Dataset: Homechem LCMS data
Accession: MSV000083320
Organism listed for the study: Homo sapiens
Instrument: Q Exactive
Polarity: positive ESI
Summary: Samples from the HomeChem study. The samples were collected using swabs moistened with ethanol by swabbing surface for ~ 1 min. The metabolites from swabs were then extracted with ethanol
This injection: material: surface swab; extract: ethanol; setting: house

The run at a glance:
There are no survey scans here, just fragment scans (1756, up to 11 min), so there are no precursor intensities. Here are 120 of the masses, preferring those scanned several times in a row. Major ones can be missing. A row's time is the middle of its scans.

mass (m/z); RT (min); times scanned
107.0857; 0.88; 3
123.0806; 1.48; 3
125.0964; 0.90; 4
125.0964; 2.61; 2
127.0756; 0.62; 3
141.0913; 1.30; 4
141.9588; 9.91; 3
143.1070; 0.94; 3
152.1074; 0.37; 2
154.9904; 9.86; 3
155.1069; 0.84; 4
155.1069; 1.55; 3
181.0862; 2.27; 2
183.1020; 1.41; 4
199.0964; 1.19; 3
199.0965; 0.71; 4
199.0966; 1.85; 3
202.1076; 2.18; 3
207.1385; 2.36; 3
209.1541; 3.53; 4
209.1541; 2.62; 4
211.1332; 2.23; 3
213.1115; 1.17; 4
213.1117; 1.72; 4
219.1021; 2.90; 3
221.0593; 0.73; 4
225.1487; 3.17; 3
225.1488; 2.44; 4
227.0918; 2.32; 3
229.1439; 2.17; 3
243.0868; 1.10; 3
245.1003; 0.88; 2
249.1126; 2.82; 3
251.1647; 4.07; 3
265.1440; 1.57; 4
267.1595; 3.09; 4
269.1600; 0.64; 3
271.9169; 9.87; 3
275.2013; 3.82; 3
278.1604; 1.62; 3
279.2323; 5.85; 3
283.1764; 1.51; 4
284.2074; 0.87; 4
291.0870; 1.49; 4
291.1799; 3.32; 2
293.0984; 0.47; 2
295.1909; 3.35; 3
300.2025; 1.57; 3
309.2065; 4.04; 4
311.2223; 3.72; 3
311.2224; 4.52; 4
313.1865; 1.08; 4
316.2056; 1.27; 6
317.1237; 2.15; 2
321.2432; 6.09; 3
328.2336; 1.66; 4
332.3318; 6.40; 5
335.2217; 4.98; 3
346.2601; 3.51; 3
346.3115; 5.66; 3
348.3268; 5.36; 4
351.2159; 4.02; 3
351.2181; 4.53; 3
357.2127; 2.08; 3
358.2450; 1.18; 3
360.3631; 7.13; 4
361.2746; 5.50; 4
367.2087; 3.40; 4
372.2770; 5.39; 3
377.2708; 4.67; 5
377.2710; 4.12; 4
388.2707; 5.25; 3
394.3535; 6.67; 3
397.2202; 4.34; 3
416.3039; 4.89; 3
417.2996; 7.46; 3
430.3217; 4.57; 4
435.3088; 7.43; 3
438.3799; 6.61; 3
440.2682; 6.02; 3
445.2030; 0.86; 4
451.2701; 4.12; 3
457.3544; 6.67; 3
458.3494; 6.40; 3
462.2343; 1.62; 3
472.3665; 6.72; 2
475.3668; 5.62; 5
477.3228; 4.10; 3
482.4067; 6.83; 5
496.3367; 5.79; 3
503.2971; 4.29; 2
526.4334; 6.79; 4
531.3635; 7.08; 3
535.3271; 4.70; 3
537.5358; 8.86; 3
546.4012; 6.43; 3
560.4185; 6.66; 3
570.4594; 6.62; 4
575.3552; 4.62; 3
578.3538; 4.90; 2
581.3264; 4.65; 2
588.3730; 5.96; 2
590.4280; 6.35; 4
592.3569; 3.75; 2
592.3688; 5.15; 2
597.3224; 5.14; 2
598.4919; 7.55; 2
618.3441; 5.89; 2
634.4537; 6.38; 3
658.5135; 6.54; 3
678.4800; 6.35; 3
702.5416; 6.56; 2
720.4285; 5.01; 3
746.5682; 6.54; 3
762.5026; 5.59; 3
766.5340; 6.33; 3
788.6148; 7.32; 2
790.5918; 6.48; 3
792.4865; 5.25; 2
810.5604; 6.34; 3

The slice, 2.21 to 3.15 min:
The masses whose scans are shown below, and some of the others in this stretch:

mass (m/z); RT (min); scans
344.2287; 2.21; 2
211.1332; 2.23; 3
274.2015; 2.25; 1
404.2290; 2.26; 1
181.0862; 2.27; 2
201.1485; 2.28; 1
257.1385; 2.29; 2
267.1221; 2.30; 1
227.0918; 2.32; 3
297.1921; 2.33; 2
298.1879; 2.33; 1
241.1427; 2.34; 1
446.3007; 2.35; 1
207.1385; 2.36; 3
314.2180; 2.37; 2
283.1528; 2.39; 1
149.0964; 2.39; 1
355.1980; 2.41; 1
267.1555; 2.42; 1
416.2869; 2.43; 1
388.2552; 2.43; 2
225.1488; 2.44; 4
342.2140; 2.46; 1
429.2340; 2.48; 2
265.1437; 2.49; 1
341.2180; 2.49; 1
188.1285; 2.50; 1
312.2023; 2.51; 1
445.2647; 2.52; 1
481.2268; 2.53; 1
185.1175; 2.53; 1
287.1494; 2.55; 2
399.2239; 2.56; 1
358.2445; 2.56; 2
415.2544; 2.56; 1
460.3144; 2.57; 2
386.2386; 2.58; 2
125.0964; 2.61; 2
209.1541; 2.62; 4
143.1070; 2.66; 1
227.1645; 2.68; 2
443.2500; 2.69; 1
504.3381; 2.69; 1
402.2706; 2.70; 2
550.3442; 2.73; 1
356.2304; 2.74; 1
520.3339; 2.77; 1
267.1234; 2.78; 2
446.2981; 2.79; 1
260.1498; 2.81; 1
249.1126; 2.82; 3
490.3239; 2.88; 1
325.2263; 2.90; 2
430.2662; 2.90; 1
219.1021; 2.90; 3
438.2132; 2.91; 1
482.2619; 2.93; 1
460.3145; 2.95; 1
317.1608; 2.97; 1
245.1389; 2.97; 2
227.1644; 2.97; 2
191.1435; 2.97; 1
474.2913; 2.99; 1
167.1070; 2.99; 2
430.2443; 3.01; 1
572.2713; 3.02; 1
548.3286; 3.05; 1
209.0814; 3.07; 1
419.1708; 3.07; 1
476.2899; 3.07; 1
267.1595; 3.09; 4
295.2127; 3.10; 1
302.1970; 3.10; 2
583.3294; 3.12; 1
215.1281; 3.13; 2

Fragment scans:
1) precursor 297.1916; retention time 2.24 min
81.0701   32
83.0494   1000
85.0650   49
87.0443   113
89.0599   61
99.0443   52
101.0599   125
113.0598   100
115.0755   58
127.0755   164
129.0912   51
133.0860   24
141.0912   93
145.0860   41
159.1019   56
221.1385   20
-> Ion formula probably C13H29O7+. Confidence 0.59.
Fragment ions:
- 83.0494 C5H7O+
- 85.0650 C5H9O+
- 87.0443 C4H7O2+
- 89.0599 C4H9O2+
- 99.0443 C5H7O2+
- 101.0599 C5H9O2+
- 113.0598 C6H9O2+
- 115.0755 C6H11O2+
- 127.0755 C7H11O2+
- 129.0912 C7H13O2+
- 141.0912 C8H13O2+
- 145.0860 C7H13O3+
- 159.1019 C8H15O3+

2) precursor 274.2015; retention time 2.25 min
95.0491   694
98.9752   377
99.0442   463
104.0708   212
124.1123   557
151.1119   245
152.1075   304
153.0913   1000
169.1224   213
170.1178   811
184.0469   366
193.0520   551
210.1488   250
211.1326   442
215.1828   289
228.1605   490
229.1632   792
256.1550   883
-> Ion formula probably C14H28NO4+.

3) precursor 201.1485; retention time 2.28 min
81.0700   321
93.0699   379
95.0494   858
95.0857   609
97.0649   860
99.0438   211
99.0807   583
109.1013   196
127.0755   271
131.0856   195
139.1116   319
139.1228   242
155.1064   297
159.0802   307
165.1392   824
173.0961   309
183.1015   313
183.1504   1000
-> Likely formula C11H20O3 ([M+H]+, ion C11H21O3+). Confidence 0.93.
Fragment ions:
- 81.0700 C6H9+
- 93.0699 C7H9+
- 95.0494 C6H7O+
- 95.0857 C7H11+
- 97.0649 C6H9O+
- 99.0438 C5H7O2+
- 99.0807 C6H11O+
- 109.1013 C8H13+ loss of C3H8O3
- 127.0755 C7H11O2+ loss of C4H10O
- 131.0856 C10H11+
- 139.1116 C9H15O+ loss of C2H6O2
- 155.1064 C9H15O2+ loss of C2H6O

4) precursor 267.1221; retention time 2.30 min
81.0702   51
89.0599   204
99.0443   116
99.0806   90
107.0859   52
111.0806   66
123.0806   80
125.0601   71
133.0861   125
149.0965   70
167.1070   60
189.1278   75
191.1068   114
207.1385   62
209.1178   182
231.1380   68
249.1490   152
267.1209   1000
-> Likely formula C12H20O5 ([M+Na]+, ion C12H20NaO5+). Confidence 0.86.
Fragment ions:
- 81.0702 C6H9+
- 89.0599 C4H9O2+
- 99.0443 C5H7O2+
- 99.0806 C6H11O+
- 107.0859 C8H11+
- 111.0806 C7H11O+
- 123.0806 C8H11O+
- 125.0601 C7H9O2+
- 133.0861 C6H13O3+
- 149.0965 C10H13O+
- 167.1070 C10H15O2+
- 191.1068 C12H15O2+
- 209.1178 C12H17O3+
- 267.1209 C12H20NaO5+ precursor

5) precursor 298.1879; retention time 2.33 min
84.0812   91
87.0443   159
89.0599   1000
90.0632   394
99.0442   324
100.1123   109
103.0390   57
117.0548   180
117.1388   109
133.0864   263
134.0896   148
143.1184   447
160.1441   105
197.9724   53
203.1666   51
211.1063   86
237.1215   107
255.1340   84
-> Ion formula probably C12H28NO7+. This scan alone may not settle the call. Confidence 0.58.
Ranked candidates for C12H24O7 [M+NH4]+:
- COCCOCCOCCOCCOCC(=O)OC (0.06)
- COCCOCCOCCOCC(=O)OCCOC (in silico) (0.05)
- none of these (0.89)
Fragment ions:
- 87.0443 C4H7O2+
- 89.0599 C4H9O2+
- 99.0442 C5H7O2+
- 103.0390 C4H7O3+
- 117.0548 C5H9O3+
- 133.0864 C6H13O3+

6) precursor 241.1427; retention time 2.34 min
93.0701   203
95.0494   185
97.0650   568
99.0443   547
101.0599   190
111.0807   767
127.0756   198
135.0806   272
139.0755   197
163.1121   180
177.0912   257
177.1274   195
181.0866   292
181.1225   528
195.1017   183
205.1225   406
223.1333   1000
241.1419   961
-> Neutral losses: H2O to 223.1333, 2 H2O to 205.1225, C2H4O2 to 181.1225, CH2O2 + H2O to 177.1274. Fragments with one fitting formula: 163.1121 C11H15O+, 135.0806 C9H11O+, 127.0756 C7H11O2+, 111.0807 C7H11O+, 101.0599 C5H9O2+, 99.0443 C5H7O2+, 97.0650 C6H9O+, 95.0494 C6H7O+, 93.0701 C7H9+. No confident formula. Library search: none. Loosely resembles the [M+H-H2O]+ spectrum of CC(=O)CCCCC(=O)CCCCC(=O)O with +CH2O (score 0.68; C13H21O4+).

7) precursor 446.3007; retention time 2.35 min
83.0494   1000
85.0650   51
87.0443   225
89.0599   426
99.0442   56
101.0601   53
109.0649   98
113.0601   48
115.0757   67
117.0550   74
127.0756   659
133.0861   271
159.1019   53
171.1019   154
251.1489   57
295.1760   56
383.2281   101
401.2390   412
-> Fragments with one fitting formula: 171.1019 C9H15O3+, 159.1019 C8H15O3+, 133.0861 C6H13O3+, 127.0756 C7H11O2+, 117.0550 C5H9O3+, 115.0757 C6H11O2+, 109.0649 C7H9O+, 101.0601 C5H9O2+, 99.0442 C5H7O2+, 89.0599 C4H9O2+, 87.0443 C4H7O2+, 85.0650 C5H9O+, 83.0494 C5H7O+. No confident formula. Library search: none.

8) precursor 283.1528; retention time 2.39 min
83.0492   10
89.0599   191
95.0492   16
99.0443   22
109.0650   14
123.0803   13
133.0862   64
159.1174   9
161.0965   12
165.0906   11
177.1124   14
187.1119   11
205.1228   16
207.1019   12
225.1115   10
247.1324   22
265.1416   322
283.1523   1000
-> Ion formula probably C13H24NaO5+. This scan alone may not settle the call. Confidence 0.85.
Fragment ions:
- 89.0599 C4H9O2+
- 95.0492 C6H7O+
- 99.0443 C5H7O2+
- 109.0650 C7H9O+
- 123.0803 C8H11O+
- 133.0862 C6H13O3+
- 177.1124 C8H17O4+
- 205.1228 C13H17O2+
- 265.1416 C13H22NaO4+ loss of H2O
- 283.1523 C13H24NaO5+ precursor

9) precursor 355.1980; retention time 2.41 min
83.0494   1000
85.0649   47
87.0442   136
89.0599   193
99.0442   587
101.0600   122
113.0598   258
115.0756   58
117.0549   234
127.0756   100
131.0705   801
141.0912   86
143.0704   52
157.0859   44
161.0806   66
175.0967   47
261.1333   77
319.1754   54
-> Ranked ion formulas (unconfirmed): C16H27N4O5+, score 0.59; C15H31O9+, score 0.16. The first would be C16H26N4O5 as [M+H]+. If C16H27N4O5+: peaks explained: 175.0967 C8H15O4+, 161.0806 C7H13O4+, 157.0859 C8H13O3+, 143.0704 C7H11O3+, 141.0912 C8H13O2+, 131.0705 C6H11O3+, 127.0756 C7H11O2+, 117.0549 C5H9O3+, 115.0756 C6H11O2+, 113.0598 C6H9O2+, 101.0600 C5H9O2+, 99.0442 C5H7O2+, 89.0599 C4H9O2+, 87.0442 C4H7O2+, 85.0649 C5H9O+, 83.0494 C5H7O+. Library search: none.

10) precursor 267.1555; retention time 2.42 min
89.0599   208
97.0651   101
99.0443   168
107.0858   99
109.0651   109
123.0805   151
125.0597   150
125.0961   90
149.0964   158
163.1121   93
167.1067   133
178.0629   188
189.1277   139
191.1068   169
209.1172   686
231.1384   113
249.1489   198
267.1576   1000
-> Fragments with one fitting formula: 125.0961 C8H13O+, 99.0443 C5H7O2+, 97.0651 C6H9O+, 89.0599 C4H9O2+. No confident formula. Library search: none.

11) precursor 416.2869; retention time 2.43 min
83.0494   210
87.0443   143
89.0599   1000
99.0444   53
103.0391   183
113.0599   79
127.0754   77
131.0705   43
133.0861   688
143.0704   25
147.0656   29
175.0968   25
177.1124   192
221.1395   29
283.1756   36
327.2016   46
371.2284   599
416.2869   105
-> Likely formula C18H38O9 ([M+NH4]+, ion C18H42NO9+). This scan alone may not settle the call. Confidence 0.71.
Fragment ions:
- 83.0494 C5H7O+
- 87.0443 C4H7O2+
- 89.0599 C4H9O2+
- 99.0444 C5H7O2+
- 103.0391 C4H7O3+
- 113.0599 C6H9O2+
- 127.0754 C7H11O2+
- 131.0705 C6H11O3+
- 133.0861 C6H13O3+
- 177.1124 C8H17O4+
- 327.2016 C14H31O8+ loss of C4H11NO
- 371.2284 C16H35O9+ loss of C2H7N
- 416.2869 C18H42NO9+ precursor

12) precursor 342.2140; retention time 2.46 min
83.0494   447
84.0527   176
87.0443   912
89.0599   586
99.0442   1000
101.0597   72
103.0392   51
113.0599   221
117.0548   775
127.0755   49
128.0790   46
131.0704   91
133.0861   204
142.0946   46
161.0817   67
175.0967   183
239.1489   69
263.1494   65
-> Likely formula C14H28O8 ([M+NH4]+, ion C14H32NO8+). Confidence 0.78.
Fragment ions:
- 83.0494 C5H7O+
- 87.0443 C4H7O2+
- 89.0599 C4H9O2+
- 99.0442 C5H7O2+
- 101.0597 C5H9O2+
- 103.0392 C4H7O3+
- 113.0599 C6H9O2+
- 117.0548 C5H9O3+
- 127.0755 C7H11O2+
- 131.0704 C6H11O3+
- 133.0861 C6H13O3+
- 161.0817 C7H13O4+
- 175.0967 C8H15O4+
- 239.1489 C10H23O6+
- 263.1494 C12H23O6+

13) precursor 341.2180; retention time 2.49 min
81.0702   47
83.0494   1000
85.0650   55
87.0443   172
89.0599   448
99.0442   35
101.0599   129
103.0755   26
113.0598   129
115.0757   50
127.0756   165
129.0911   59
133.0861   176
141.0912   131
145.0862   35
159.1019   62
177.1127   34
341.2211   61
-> Tentatively COCCOCCOCCOCCOCCOCCOCCO (C15H32O8, [M+H]+). Confidence 0.57. Class: Organooxygen compounds. This scan alone may not settle the call.
Ranked candidates for C15H32O8 [M+H]+:
- COCCOCCOCCOCCOCCOCCOCCO (0.57)
- none of these (0.43)
Fragment ions:
- 81.0702 C6H9+
- 83.0494 C5H7O+
- 85.0650 C5H9O+
- 87.0443 C4H7O2+
- 89.0599 C4H9O2+
- 101.0599 C5H9O2+
- 113.0598 C6H9O2+
- 115.0757 C6H11O2+
- 127.0756 C7H11O2+
- 129.0911 C7H13O2+
- 133.0861 C6H13O3+
- 141.0912 C8H13O2+
- 159.1019 C8H15O3+
- 341.2211 C15H33O8+ precursor

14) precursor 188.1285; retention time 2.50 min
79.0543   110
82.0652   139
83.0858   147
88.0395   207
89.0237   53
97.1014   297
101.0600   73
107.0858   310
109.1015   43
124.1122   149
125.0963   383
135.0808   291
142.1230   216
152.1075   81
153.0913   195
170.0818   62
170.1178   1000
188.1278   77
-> Tentatively 9-amino-9-oxononanoic acid, NC(=O)CCCCCCCC(=O)O (C9H17NO3, [M+H]+). Confidence 0.52. Class: Fatty Acyls.
Ranked candidates for C9H17NO3 [M+H]+:
- 9-amino-9-oxononanoic acid, NC(=O)CCCCCCCC(=O)O (0.52)
- 8-amino-7-oxononanoic acid, CC(N)C(=O)CCCCCC(=O)O (0.07)
- 8-amino-2-methyl-8-oxooctanoic acid, CC(CCCCCC(N)=O)C(=O)O (0.05)
- none of these (0.36)
Fragment ions:
- 79.0543 C6H7+
- 82.0652 C5H8N+
- 83.0858 C6H11+
- 88.0395 C3H6NO2+
- 89.0237 C3H5O3+ loss of C6H13N
- 97.1014 C7H13+ loss of C2H5NO3
- 101.0600 C5H9O2+ loss of C4H9NO
- 107.0858 C8H11+
- 109.1015 C8H13+ loss of CH5NO3
- 124.1122 C8H14N+ loss of CH2O2 + H2O
- 125.0963 C8H13O+ loss of CH5NO2
- 135.0808 C9H11O+ loss of 2 H2O + NH3
- 142.1230 C8H16NO+ loss of CH2O2
- 152.1075 C9H14NO+ loss of 2 H2O
- 153.0913 C9H13O2+ loss of H2O + NH3
- 170.1178 C9H16NO2+ loss of H2O
- 188.1278 C9H18NO3+ precursor

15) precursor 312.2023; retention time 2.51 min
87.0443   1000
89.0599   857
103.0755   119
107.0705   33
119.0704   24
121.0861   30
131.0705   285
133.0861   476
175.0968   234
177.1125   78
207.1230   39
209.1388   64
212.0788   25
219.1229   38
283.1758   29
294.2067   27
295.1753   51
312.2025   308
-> Likely formula C13H26O7 ([M+NH4]+, ion C13H30NO7+). Confidence 0.80.
Ranked candidates for C13H26O7 [M+NH4]+:
- COCCOCCOCCOCCOCCC(=O)OC (0.29)
- OCCOCCOCCOCCOCCOCC1CO1 (0.04)
- COCCOCCOCCOCCOCCOCC=O (0.04)
- none of these (0.63)
Fragment ions:
- 87.0443 C4H7O2+
- 89.0599 C4H9O2+
- 103.0755 C5H11O2+
- 131.0705 C6H11O3+
- 133.0861 C6H13O3+
- 177.1125 C8H17O4+
- 209.1388 C9H21O5+
- 295.1753 C13H27O7+ loss of NH3
- 312.2025 C13H30NO7+ precursor

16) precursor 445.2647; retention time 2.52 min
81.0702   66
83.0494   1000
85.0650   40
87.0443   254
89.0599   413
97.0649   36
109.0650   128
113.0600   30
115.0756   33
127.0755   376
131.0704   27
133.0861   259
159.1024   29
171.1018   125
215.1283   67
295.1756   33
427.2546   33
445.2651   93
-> Likely formula C19H40O11 ([M+H]+, ion C19H41O11+). Confidence 0.81.
Fragment ions:
- 81.0702 C6H9+
- 83.0494 C5H7O+
- 87.0443 C4H7O2+
- 89.0599 C4H9O2+
- 109.0650 C7H9O+
- 127.0755 C7H11O2+
- 133.0861 C6H13O3+
- 171.1018 C9H15O3+
- 215.1283 C11H19O4+
- 445.2651 C19H41O11+ precursor

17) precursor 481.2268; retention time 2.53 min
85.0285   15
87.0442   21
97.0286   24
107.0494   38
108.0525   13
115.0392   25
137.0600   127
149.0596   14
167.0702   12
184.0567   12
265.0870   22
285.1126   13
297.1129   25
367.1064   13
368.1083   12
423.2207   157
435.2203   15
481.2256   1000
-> Fragments with one fitting formula: 115.0392 C5H7O3+, 107.0494 C7H7O+, 97.0286 C5H5O2+, 87.0442 C4H7O2+, 85.0285 C4H5O2+. No confident formula. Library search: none.

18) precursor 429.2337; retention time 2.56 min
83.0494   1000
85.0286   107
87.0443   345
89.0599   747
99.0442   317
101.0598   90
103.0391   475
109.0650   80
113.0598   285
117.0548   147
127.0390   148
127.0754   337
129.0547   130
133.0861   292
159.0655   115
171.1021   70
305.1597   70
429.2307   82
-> Likely formula C18H36O11 ([M+H]+, ion C18H37O11+). Confidence 0.91.
Fragment ions:
- 83.0494 C5H7O+
- 85.0286 C4H5O2+
- 87.0443 C4H7O2+
- 89.0599 C4H9O2+
- 99.0442 C5H7O2+
- 101.0598 C5H9O2+
- 103.0391 C4H7O3+
- 109.0650 C7H9O+
- 113.0598 C6H9O2+
- 117.0548 C5H9O3+
- 127.0390 C6H7O3+
- 127.0754 C7H11O2+
- 129.0547 C6H9O3+
- 133.0861 C6H13O3+
- 159.0655 C7H11O4+
- 171.1021 C9H15O3+
- 429.2307 C18H37O11+ precursor

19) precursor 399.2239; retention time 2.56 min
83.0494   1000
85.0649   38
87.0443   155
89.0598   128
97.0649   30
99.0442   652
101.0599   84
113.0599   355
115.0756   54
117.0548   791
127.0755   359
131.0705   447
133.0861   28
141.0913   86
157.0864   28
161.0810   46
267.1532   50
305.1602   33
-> Fragments with one fitting formula: 141.0913 C8H13O2+, 131.0705 C6H11O3+, 127.0755 C7H11O2+, 117.0548 C5H9O3+, 115.0756 C6H11O2+, 113.0599 C6H9O2+, 101.0599 C5H9O2+, 99.0442 C5H7O2+, 89.0598 C4H9O2+, 87.0443 C4H7O2+, 83.0494 C5H7O+. Ranked ion formulas (unconfirmed): C17H35O10+, score 0.41; C18H31N4O6+, score 0.10. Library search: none.

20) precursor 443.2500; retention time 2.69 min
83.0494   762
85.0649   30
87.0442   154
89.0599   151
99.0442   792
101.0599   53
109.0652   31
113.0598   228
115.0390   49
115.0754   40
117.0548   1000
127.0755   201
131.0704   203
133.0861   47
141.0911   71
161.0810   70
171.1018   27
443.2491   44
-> Ion formula probably C19H39O11+. Confidence 0.59.
Ranked candidates for C19H38O11 [M+H]+:
- O=C(O)CCOCCOCCOCCOCCOCCOCCOCCOCCO (0.11)
- none of these (0.89)
Fragment ions:
- 83.0494 C5H7O+
- 87.0442 C4H7O2+
- 89.0599 C4H9O2+
- 99.0442 C5H7O2+
- 101.0599 C5H9O2+
- 113.0598 C6H9O2+
- 115.0390 C5H7O3+
- 115.0754 C6H11O2+
- 117.0548 C5H9O3+
- 127.0755 C7H11O2+
- 131.0704 C6H11O3+
- 133.0861 C6H13O3+
- 141.0911 C8H13O2+
- 161.0810 C7H13O4+
- 443.2491 C19H39O11+ precursor

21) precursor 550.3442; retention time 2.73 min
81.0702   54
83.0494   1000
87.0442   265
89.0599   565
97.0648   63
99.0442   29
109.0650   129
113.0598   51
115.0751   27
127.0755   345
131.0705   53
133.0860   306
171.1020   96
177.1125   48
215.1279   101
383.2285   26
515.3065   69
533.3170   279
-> Likely formula C23H48O13 ([M+NH4]+, ion C23H52NO13+). Confidence 0.93.
Ranked candidates for C23H48O13 [M+NH4]+:
- OCCOCCOCCOCCOCCOCC(O)COCCOCCOCCOCCOCCO (in silico) (0.08)
- OCCOCCOCCOCCOCCOCC(O)CC(O)COCCOCCOCCOCCO (in silico) (0.06)
- none of these (0.86)
Fragment ions:
- 81.0702 C6H9+
- 83.0494 C5H7O+
- 87.0442 C4H7O2+
- 89.0599 C4H9O2+
- 97.0648 C6H9O+
- 109.0650 C7H9O+
- 113.0598 C6H9O2+
- 127.0755 C7H11O2+
- 131.0705 C6H11O3+
- 133.0860 C6H13O3+
- 171.1020 C9H15O3+
- 177.1125 C8H17O4+
- 215.1279 C11H19O4+
- 515.3065 C23H47O12+ loss of H2O + NH3
- 533.3170 C23H49O13+ loss of NH3

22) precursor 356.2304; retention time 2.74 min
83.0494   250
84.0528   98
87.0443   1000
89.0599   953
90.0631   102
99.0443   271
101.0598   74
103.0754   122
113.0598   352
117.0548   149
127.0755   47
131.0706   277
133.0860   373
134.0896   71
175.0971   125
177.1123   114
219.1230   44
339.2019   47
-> Likely formula C15H30O8 ([M+NH4]+, ion C15H34NO8+). Confidence 0.88.
Ranked candidates for C15H30O8 [M+NH4]+:
- COCCOCCOCCOCCOCCOCCC(=O)OC (0.40)
- COCCOCCOCCOCCOCCOCCOCC=O (0.04)
- none of these (0.56)
Fragment ions:
- 83.0494 C5H7O+
- 87.0443 C4H7O2+
- 89.0599 C4H9O2+
- 99.0443 C5H7O2+
- 101.0598 C5H9O2+
- 103.0754 C5H11O2+
- 113.0598 C6H9O2+
- 117.0548 C5H9O3+
- 127.0755 C7H11O2+
- 131.0706 C6H11O3+
- 133.0860 C6H13O3+
- 175.0971 C8H15O4+
- 177.1123 C8H17O4+
- 339.2019 C15H31O8+ loss of NH3

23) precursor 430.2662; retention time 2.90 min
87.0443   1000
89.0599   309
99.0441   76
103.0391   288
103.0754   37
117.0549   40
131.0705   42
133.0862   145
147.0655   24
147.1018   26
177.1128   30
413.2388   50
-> Likely formula C18H36O10 ([M+NH4]+, ion C18H40NO10+). Confidence 0.98.
Ranked candidates for C18H36O10 [M+NH4]+:
- CC(=O)OCCOCCOCCOCCOCCOCCOCCOCCO (in silico) (0.19)
- OCCOCCOCCOC=COCCOCCOCCOCCOCCO (0.04)
- none of these (0.77)
Fragment ions:
- 87.0443 C4H7O2+
- 89.0599 C4H9O2+
- 99.0441 C5H7O2+
- 103.0391 C4H7O3+
- 131.0705 C6H11O3+
- 133.0862 C6H13O3+
- 413.2388 C18H37O10+ loss of NH3

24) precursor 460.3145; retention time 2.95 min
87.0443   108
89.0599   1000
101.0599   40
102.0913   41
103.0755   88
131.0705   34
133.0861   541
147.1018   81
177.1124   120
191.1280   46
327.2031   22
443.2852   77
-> Likely formula C20H42O10 ([M+NH4]+, ion C20H46NO10+). Confidence 0.96. Class: Organooxygen compounds.
Ranked candidates for C20H42O10 [M+NH4]+:
- OCCOCCOCCOCCOCCCCOCCOCCOCCOCCO (0.48)
- PEG-10EO, CCOCCOCCOCCOCCOCCOCCOCCOCCOCCO (0.08)
- none of these (0.44)
Fragment ions:
- 87.0443 C4H7O2+
- 89.0599 C4H9O2+
- 103.0755 C5H11O2+
- 133.0861 C6H13O3+
- 147.1018 C7H15O3+
- 177.1124 C8H17O4+
- 191.1280 C9H19O4+
- 443.2852 C20H43O10+ loss of NH3

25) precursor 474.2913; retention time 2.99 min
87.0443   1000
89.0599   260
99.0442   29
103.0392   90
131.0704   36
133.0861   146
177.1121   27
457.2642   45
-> Likely formula C20H40O11 ([M+NH4]+, ion C20H44NO11+). Confidence 1.00. Class: Organooxygen compounds.
Ranked candidates for C20H40O11 [M+NH4]+:
- CC(=O)OCCOCCOCCOCCOCCOCCOCCOCCOCCO (in silico) (0.23)
- none of these (0.77)
Fragment ions:
- 87.0443 C4H7O2+
- 89.0599 C4H9O2+
- 103.0392 C4H7O3+
- 133.0861 C6H13O3+
- 457.2642 C20H41O11+ loss of NH3

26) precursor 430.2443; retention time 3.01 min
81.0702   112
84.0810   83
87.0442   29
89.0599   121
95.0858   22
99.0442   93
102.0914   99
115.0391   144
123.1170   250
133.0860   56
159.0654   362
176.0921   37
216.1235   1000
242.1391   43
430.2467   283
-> Composition C21H36NO8+; not identified further. Confidence 0.99. Class: Carboxylic acids and derivatives.
Fragment ions:
- 81.0702 C6H9+
- 84.0810 C5H10N+
- 89.0599 C4H9O2+
- 99.0442 C5H7O2+
- 102.0914 C5H12NO+
- 115.0391 C5H7O3+
- 123.1170 C9H15+
- 133.0860 C6H13O3+
- 159.0654 C7H11O4+
- 216.1235 C10H18NO4+
- 242.1391 C12H20NO4+
- 430.2467 C21H36NO8+ precursor

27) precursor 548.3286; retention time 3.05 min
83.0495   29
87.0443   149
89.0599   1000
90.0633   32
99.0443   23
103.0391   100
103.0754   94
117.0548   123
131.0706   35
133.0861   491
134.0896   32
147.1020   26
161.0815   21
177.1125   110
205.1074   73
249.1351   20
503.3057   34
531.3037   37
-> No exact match. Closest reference: undecaethylene glycol, OCCOCCOCCOCCOCCOCCOCCOCCOCCOCCOCCO ([M+NH4]+ 520.3328), shifted by +27.9949 (+CO). So [M+NH4]+ of C23H46O13. Treat the relationship as a lead only.
Fragment ions:
- 87.0443 C4H7O2+
- 89.0599 C4H9O2+
- 117.0548 C5H9O3+
- 131.0706 C6H11O3+
- 133.0861 C6H13O3+
- 161.0815 C7H13O4+
- 177.1125 C8H17O4+
- 205.1074 C9H17O5+
- 503.3057 C22H47O12+ loss of CH3NO
- 531.3037 C23H47O13+ loss of NH3

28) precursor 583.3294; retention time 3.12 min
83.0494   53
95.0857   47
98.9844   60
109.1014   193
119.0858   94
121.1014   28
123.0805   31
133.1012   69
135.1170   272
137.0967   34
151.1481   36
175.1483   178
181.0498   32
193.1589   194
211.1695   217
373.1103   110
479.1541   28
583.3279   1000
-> Ion formula probably C25H52NaO13+. Another ion of the same compound would help confirm this. Confidence 0.55.
Fragment ions:
- 83.0494 C5H7O+
- 95.0857 C7H11+
- 109.1014 C8H13+
- 119.0858 C9H11+
- 121.1014 C9H13+
- 123.0805 C8H11O+
- 133.1012 C10H13+
- 135.1170 C10H15+
- 137.0967 C9H13O+
- 151.1481 C11H19+
- 175.1483 C13H19+
- 181.0498 C9H9O4+
- 193.1589 C13H21O+
- 211.1695 C13H23O2+
- 583.3279 C25H52NaO13+ precursor

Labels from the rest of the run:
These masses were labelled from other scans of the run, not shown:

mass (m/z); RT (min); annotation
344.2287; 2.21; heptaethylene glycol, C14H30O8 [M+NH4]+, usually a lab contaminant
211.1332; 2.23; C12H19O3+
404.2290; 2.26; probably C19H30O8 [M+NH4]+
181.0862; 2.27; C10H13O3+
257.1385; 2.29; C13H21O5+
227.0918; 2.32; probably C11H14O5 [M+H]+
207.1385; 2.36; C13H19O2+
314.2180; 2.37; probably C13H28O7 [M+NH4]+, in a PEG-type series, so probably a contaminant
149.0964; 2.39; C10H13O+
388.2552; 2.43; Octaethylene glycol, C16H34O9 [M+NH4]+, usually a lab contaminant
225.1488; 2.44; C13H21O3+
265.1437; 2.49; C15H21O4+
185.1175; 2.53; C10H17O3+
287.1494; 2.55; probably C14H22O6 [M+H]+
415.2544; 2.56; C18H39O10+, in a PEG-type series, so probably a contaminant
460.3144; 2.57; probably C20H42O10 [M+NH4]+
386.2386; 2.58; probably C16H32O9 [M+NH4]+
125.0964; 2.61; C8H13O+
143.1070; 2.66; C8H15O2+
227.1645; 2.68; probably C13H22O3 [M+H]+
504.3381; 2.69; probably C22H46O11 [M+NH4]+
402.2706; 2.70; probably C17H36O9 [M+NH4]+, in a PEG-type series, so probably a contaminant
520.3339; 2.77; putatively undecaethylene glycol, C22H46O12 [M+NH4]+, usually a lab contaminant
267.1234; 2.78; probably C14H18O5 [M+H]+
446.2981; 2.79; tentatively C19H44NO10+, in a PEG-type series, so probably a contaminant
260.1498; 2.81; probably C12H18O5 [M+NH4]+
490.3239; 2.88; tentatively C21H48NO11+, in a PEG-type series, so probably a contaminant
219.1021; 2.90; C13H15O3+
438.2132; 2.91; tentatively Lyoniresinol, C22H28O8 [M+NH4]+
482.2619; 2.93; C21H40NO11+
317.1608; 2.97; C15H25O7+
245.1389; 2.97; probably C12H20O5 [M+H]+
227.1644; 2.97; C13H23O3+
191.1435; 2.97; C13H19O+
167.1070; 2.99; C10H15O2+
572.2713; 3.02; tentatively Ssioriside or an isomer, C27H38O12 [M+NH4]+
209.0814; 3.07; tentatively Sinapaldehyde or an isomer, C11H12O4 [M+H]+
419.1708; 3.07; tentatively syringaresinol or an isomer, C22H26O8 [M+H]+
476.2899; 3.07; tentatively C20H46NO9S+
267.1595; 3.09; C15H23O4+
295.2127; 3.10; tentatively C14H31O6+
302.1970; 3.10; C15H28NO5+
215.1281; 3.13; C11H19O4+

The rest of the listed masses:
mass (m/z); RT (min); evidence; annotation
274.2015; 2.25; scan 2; tentatively C14H28NO4+
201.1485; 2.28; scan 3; probably C11H20O3 [M+H]+
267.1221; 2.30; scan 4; probably C12H20O5 [M+Na]+
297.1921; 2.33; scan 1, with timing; probably [M+H]+ of the molecule that gives 314.2180 (C13H28O7), in a PEG-type series, so probably a contaminant
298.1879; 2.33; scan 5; tentatively C12H28NO7+
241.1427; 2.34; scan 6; unknown
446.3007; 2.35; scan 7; unknown
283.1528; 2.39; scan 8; tentatively C13H24NaO5+
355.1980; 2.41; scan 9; unknown
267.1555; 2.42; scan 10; unknown
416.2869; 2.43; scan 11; probably C18H38O9 [M+NH4]+
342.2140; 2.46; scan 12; probably C14H28O8 [M+NH4]+
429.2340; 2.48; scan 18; probably C18H36O11 [M+H]+
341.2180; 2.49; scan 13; tentatively COCCOCCOCCOCCOCCOCCOCCO, C15H32O8 [M+H]+, usually a lab contaminant
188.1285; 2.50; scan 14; tentatively 9-amino-9-oxononanoic acid, C9H17NO3 [M+H]+
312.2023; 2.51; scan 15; probably C13H26O7 [M+NH4]+
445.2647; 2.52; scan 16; probably C19H40O11 [M+H]+
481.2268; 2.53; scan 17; unknown
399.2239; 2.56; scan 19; unknown
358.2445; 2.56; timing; probably [M+NH4]+ of the molecule that gives 341.2180 (tentatively COCCOCCOCCOCCOCCOCCOCCO), usually a lab contaminant
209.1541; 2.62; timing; probably [M+H-H2O]+ of the molecule that gives 227.1645 (C13H22O3)
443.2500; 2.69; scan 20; tentatively C19H39O11+
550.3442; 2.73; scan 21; probably C23H48O13 [M+NH4]+
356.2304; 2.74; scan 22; probably C15H30O8 [M+NH4]+
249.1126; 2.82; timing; probably [M+H-H2O]+ of the molecule that gives 267.1234 (C14H18O5)
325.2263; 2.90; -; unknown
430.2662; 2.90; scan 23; probably C18H36O10 [M+NH4]+
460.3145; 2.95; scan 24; probably C20H42O10 [M+NH4]+
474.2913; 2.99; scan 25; probably C20H40O11 [M+NH4]+
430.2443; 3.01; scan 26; C21H36NO8+
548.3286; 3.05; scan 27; probably C23H46O13 [M+NH4]+
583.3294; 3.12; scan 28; tentatively C25H52NaO13+

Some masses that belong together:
- At 2.37 min, 2 masses probably come from one molecule, C13H28O7, in a PEG-type series, so probably a contaminant: 314.2180 [M+NH4]+ and 297.1921 [M+H]+.
- At 2.49 min, 2 masses probably come from one molecule, tentatively COCCOCCOCCOCCOCCOCCOCCO (C15H32O8), usually a lab contaminant: 341.2180 [M+H]+ and 358.2445 [M+NH4]+.
- At 2.68 min, 2 masses probably come from one molecule, C13H22O3: 227.1645 [M+H]+ and 209.1541 [M+H-H2O]+.
- At 2.78 min, 2 masses probably come from one molecule, C14H18O5: 267.1234 [M+H]+ and 249.1126 [M+H-H2O]+.